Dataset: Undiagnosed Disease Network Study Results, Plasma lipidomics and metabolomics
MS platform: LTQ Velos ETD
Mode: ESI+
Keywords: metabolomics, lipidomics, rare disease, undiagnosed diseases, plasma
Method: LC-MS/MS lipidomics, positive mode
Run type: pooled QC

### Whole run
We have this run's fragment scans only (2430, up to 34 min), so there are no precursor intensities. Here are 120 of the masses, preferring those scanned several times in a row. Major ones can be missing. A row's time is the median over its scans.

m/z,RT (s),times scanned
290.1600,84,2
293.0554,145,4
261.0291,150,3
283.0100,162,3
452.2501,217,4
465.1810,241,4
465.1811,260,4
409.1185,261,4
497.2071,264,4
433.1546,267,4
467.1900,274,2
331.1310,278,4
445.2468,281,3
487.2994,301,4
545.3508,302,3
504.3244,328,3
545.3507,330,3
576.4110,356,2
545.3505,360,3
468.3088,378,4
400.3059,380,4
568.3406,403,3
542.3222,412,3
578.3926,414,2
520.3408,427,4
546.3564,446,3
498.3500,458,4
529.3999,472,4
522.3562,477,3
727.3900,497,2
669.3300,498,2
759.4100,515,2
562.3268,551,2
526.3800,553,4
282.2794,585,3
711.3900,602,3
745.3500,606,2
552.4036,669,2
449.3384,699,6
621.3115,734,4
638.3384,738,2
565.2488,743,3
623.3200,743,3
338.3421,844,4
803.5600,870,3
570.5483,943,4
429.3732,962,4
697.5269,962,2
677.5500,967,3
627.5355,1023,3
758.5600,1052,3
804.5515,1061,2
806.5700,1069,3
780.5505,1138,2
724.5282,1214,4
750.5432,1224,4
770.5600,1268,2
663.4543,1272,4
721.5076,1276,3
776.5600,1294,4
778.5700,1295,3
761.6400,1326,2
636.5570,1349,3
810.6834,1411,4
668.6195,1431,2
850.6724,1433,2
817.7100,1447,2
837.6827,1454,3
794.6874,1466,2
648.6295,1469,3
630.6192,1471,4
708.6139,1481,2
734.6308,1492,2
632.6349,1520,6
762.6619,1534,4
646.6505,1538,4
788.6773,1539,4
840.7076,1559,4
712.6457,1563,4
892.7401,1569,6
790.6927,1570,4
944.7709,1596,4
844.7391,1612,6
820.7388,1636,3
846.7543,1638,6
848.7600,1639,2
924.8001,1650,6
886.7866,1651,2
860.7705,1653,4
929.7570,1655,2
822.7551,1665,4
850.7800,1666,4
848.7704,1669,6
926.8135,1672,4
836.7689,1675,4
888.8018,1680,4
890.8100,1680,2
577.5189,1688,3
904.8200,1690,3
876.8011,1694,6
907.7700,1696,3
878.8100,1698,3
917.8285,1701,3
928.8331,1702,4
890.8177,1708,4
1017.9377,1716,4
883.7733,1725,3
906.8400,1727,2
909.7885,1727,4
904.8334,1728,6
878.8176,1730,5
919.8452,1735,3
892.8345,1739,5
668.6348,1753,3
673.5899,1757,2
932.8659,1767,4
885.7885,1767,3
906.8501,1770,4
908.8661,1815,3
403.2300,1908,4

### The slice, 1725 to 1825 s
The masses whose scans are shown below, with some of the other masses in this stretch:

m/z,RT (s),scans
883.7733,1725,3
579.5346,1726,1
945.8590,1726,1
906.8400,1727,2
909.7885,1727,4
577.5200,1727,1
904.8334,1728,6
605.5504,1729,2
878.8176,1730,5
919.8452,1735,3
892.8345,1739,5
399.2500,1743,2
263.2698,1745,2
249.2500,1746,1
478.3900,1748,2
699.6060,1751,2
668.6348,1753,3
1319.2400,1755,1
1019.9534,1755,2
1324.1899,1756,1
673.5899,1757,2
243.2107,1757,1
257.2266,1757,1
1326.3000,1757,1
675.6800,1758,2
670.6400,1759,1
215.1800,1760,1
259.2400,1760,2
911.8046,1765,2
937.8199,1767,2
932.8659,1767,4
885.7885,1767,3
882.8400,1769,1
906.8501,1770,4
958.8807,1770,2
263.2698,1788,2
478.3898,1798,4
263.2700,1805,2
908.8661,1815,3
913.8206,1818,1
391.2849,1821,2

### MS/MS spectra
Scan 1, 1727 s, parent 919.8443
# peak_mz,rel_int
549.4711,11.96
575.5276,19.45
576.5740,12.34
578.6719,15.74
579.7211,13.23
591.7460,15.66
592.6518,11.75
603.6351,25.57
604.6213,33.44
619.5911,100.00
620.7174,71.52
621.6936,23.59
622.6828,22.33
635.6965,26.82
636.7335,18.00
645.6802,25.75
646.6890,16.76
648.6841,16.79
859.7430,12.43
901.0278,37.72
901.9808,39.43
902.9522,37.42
Tentative composition C57H111N2O6+. Another ion of the same compound would help confirm this.

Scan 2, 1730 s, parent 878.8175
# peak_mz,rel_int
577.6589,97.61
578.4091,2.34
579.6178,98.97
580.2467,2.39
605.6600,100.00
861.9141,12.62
Ion formula C55H108NO6+; adduct and structure open. This scan alone may not settle the call.

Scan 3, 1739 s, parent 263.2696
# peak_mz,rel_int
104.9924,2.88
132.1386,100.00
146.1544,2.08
Tentative composition C14H35N2O2+.
Annotated peaks:
- 132.1386 = C7H18NO+

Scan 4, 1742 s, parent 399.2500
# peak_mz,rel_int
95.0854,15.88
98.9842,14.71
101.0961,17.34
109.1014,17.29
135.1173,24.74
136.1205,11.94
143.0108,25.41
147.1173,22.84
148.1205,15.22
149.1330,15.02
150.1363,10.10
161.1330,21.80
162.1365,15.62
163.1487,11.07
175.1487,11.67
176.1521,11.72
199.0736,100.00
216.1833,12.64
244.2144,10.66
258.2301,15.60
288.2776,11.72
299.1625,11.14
[M+H]+ of C18H39O7P, probably Tri(butoxyethyl)phosphate, CCCCOCCOP(=O)(OCCOCCCC)OCCOCCCC. Likely class: Organic phosphoric acids and derivatives. This scan alone may not settle the call.
Annotated peaks:
- 95.0854 = C7H11+
- 98.9842 = H4O4P+
- 101.0961 = C6H13O+ (*CCOCCCC)
- 109.1014 = C8H13+
- 135.1173 = C10H15+
- 143.0108 = C2H8O5P+
- 147.1173 = C11H15+
- 149.1330 = C11H17+
- 161.1330 = C12H17+
- 163.1487 = C12H19+
- 175.1487 = C13H19+
- 199.0736 = C6H16O5P+
- 299.1625 = C12H28O6P+ (*OP(=O)(OCCOCCCC)OCCOCCCC)
Candidates for C18H39O7P [M+H]+, with the chance of each:
- Tri(butoxyethyl)phosphate, CCCCOCCOP(=O)(OCCOCCCC)OCCOCCCC 77%
- not listed 23%

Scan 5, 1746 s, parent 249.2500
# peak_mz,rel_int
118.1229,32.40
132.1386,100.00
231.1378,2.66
Unknown.

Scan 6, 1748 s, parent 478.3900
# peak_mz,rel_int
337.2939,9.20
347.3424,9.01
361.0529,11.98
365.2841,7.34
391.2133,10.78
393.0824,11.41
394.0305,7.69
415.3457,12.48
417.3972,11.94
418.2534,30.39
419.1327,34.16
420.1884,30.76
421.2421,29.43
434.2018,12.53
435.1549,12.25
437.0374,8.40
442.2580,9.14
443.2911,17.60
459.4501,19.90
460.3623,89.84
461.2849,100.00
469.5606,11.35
Tentative composition C29H52NO4+. This scan alone may not settle the call.

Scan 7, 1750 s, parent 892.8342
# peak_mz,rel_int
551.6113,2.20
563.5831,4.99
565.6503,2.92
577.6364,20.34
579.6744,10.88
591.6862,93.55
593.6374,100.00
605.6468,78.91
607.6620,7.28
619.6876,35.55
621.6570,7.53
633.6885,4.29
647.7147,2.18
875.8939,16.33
Ion formula C56H110NO6+; adduct and structure open. This scan alone may not settle the call.

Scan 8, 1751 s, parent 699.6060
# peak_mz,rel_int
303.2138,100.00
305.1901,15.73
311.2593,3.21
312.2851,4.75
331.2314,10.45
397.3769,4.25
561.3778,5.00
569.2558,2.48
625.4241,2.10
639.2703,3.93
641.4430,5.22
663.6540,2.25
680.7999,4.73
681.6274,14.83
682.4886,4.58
Ion formula C47H80NaO2+; adduct and structure open. This scan alone may not settle the call.

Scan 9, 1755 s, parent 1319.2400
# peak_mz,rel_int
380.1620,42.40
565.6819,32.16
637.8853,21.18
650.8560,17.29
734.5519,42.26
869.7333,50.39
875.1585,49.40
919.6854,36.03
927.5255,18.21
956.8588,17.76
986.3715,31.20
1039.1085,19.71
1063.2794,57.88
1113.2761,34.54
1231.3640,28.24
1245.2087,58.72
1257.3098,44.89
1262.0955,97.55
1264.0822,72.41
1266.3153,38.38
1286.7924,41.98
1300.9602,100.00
Tentative composition C90H160NO4+. Another ion of the same compound would help confirm this.

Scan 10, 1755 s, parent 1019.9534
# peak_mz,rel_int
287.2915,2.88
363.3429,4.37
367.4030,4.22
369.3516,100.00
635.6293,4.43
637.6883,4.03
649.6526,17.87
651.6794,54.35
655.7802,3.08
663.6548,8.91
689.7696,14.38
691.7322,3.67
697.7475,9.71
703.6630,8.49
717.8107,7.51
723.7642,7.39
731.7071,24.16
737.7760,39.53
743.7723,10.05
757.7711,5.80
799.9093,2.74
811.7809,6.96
Ion C72H123O2+, likely [M+H]+ of C72H122O2; structure open. This scan alone may not settle the call.
Annotated peaks:
- 369.3516 = C27H45+
- 637.6883 = C43H89O2+
- 651.6794 = C47H87+
- 731.7071 = C52H91O+
Candidates for C72H122O2 [M+H]+, with the chance of each:
- CC(C)CCCC(C)C1CCC2C3CC=C4CC(CCCCCCCCC=CCCCCCCCC(=O)OC5CCC6(C)C(=CCC7C6CCC6(C)C(C(C)CCCC(C)C)CCC76)C5)CCC4(C)C3CCC12C 25%
- not listed 75%

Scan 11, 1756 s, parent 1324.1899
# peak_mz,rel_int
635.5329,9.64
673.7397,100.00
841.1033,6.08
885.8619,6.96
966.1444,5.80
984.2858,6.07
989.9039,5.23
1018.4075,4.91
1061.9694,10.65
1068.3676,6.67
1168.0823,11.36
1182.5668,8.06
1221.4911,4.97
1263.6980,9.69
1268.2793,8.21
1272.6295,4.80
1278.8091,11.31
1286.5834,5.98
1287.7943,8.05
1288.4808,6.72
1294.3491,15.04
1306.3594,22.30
Tentative composition C90H156NaO4+. Another ion of the same compound would help confirm this.

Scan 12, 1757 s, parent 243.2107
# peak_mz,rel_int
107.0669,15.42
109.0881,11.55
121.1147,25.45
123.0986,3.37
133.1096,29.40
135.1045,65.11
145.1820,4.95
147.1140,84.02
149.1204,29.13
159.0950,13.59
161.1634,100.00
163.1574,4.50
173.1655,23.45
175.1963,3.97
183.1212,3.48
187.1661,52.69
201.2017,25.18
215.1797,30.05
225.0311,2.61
Ion formula C18H27+; adduct and structure open. This scan alone may not settle the call. Much of the strong signal is not assigned to this ion.

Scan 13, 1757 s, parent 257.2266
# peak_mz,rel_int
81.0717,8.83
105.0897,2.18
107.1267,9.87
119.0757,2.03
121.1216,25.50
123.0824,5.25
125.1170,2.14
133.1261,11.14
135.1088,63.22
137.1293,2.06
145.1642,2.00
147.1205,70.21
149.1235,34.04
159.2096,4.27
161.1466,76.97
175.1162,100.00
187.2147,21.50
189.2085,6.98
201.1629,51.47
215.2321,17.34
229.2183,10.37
Ion formula C19H29+; adduct and structure open. This scan alone may not settle the call. Much of the strong signal is not assigned to this ion.

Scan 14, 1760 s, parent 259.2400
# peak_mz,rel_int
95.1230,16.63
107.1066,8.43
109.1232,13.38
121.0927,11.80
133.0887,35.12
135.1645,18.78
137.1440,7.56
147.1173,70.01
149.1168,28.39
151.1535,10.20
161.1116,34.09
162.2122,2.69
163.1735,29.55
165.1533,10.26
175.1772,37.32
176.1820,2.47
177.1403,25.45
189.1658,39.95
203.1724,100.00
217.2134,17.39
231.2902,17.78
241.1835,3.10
Unknown.

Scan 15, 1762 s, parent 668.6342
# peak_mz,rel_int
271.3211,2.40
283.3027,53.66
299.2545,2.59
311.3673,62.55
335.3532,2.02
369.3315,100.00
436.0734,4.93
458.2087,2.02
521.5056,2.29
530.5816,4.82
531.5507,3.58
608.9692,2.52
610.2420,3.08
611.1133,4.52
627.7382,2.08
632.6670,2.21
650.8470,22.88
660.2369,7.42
Ion formula C45H82NO2+; adduct and structure open. This scan alone may not settle the call. Much of the strong signal is not assigned to this ion.

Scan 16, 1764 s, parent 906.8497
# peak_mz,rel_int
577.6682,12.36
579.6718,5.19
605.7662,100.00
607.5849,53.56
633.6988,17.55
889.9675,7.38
Tentative composition C57H112NO6+.

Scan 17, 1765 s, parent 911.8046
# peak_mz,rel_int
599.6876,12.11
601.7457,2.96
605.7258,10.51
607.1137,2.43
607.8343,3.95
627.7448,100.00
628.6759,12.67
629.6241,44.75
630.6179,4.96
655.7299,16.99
Ion formula C57H108NaO6+; adduct and structure open. This scan alone may not settle the call.

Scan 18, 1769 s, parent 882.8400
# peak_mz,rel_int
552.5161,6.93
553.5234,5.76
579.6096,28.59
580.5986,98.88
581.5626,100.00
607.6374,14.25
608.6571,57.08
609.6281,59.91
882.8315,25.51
Tentative composition C55H110NO6+. What was isolated is the M+2 isotope of that ion.

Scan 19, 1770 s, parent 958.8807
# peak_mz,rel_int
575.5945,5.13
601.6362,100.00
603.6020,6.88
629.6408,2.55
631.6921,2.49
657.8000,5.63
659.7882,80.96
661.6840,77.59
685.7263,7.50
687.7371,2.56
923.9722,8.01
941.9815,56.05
Ion formula C61H116NO6+; adduct and structure open. This scan alone may not settle the call.

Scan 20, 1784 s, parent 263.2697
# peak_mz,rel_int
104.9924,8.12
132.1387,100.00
Tentative composition C14H35N2O2+.
Annotated peaks:
- 132.1387 = C7H18NO+

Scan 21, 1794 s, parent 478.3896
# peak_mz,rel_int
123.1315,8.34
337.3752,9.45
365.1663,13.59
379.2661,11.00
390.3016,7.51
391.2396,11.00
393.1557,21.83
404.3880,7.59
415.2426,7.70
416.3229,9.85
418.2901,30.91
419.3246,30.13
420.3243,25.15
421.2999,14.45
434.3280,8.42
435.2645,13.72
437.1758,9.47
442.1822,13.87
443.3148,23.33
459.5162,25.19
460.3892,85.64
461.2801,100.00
Tentative composition C29H52NO4+. This scan alone may not settle the call.

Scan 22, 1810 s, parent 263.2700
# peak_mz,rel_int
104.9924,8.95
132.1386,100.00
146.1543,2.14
Tentative composition C14H35N2O2+.
Annotated peaks:
- 132.1386 = C7H18NO+

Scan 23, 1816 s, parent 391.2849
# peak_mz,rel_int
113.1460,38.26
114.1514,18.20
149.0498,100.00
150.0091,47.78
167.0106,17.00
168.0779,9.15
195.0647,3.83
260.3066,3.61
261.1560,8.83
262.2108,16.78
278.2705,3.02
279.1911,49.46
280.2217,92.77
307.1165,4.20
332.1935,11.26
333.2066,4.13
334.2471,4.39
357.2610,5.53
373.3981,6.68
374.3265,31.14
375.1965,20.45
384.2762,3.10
Tentative composition C24H39O4+. This scan alone may not settle the call. Much of the strong signal is not assigned to this ion.

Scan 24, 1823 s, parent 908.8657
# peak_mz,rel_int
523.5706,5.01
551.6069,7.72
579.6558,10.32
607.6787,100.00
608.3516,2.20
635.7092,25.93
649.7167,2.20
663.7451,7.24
Tentative composition C57H114NO6+.
Annotated peaks:
- 607.6787 = C42H87O+
- 635.7092 = C44H91O+

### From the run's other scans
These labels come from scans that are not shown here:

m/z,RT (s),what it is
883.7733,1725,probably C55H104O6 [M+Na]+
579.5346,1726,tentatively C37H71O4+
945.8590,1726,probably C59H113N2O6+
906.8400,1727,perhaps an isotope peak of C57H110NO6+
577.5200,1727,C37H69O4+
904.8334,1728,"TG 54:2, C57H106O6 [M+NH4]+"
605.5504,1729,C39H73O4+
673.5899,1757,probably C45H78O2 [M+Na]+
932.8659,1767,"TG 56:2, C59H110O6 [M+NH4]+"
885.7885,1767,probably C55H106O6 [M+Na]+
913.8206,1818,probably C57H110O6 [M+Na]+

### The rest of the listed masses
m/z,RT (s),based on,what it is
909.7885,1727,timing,probably [M+Na]+ of the molecule that gives 904.8334 (TG 54:2)
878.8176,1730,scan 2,probably C55H108NO6+
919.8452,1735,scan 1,tentatively C57H111N2O6+
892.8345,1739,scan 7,probably C56H110NO6+
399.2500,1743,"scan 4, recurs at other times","likely Tri(butoxyethyl)phosphate, C18H39O7P [M+H]+, usually a lab contaminant (perhaps background, or a peak's tail)"
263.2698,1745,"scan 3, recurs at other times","tentatively C14H35N2O2+ (perhaps background, or a peak's tail)"
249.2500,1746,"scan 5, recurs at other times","unlabelled (perhaps background, or a peak's tail)"
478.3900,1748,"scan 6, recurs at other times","tentatively C29H52NO4+ (perhaps background, or a peak's tail)"
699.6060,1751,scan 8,probably C47H80NaO2+
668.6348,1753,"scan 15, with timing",probably [M+NH4]+ of the molecule that gives 673.5899 (C45H78O2)
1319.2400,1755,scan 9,tentatively C90H160NO4+
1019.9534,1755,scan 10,probably C72H122O2 [M+H]+
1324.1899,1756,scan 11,tentatively C90H156NaO4+
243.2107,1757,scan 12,probably C18H27+ (the spectrum may be mixed)
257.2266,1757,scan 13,probably C19H29+ (the spectrum may be mixed)
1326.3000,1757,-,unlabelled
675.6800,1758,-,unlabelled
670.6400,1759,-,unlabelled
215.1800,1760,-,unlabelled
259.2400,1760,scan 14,unlabelled
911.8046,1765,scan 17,probably C57H108NaO6+
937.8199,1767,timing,probably [M+Na]+ of the molecule that gives 932.8659 (TG 56:2)
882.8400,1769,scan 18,perhaps an isotope peak of C55H110NO6+
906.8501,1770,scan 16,tentatively C57H112NO6+
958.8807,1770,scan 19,probably C61H116NO6+
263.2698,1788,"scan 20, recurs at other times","tentatively C14H35N2O2+ (perhaps background, or a peak's tail)"
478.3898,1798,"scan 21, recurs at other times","tentatively C29H52NO4+ (perhaps background, or a peak's tail)"
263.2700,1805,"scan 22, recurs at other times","tentatively C14H35N2O2+ (perhaps background, or a peak's tail)"
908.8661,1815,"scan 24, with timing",probably [M+NH4]+ of the molecule that gives 913.8206 (C57H110O6)
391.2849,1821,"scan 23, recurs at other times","tentatively C24H39O4+ (the spectrum may be mixed) (perhaps background, or a peak's tail)"

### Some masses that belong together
- At 1728 s, 2 masses probably come from one molecule, TG 54:2 (C57H106O6): 904.8334 [M+NH4]+ and 909.7885 [M+Na]+.
- At 1757 s, 2 masses probably come from one molecule, C45H78O2: 673.5899 [M+Na]+ and 668.6348 [M+NH4]+.
- At 1767 s, 2 masses probably come from one molecule, TG 56:2 (C59H110O6): 932.8659 [M+NH4]+ and 937.8199 [M+Na]+.
- At 1818 s, 2 masses probably come from one molecule, C57H110O6: 913.8206 [M+Na]+ and 908.8661 [M+NH4]+.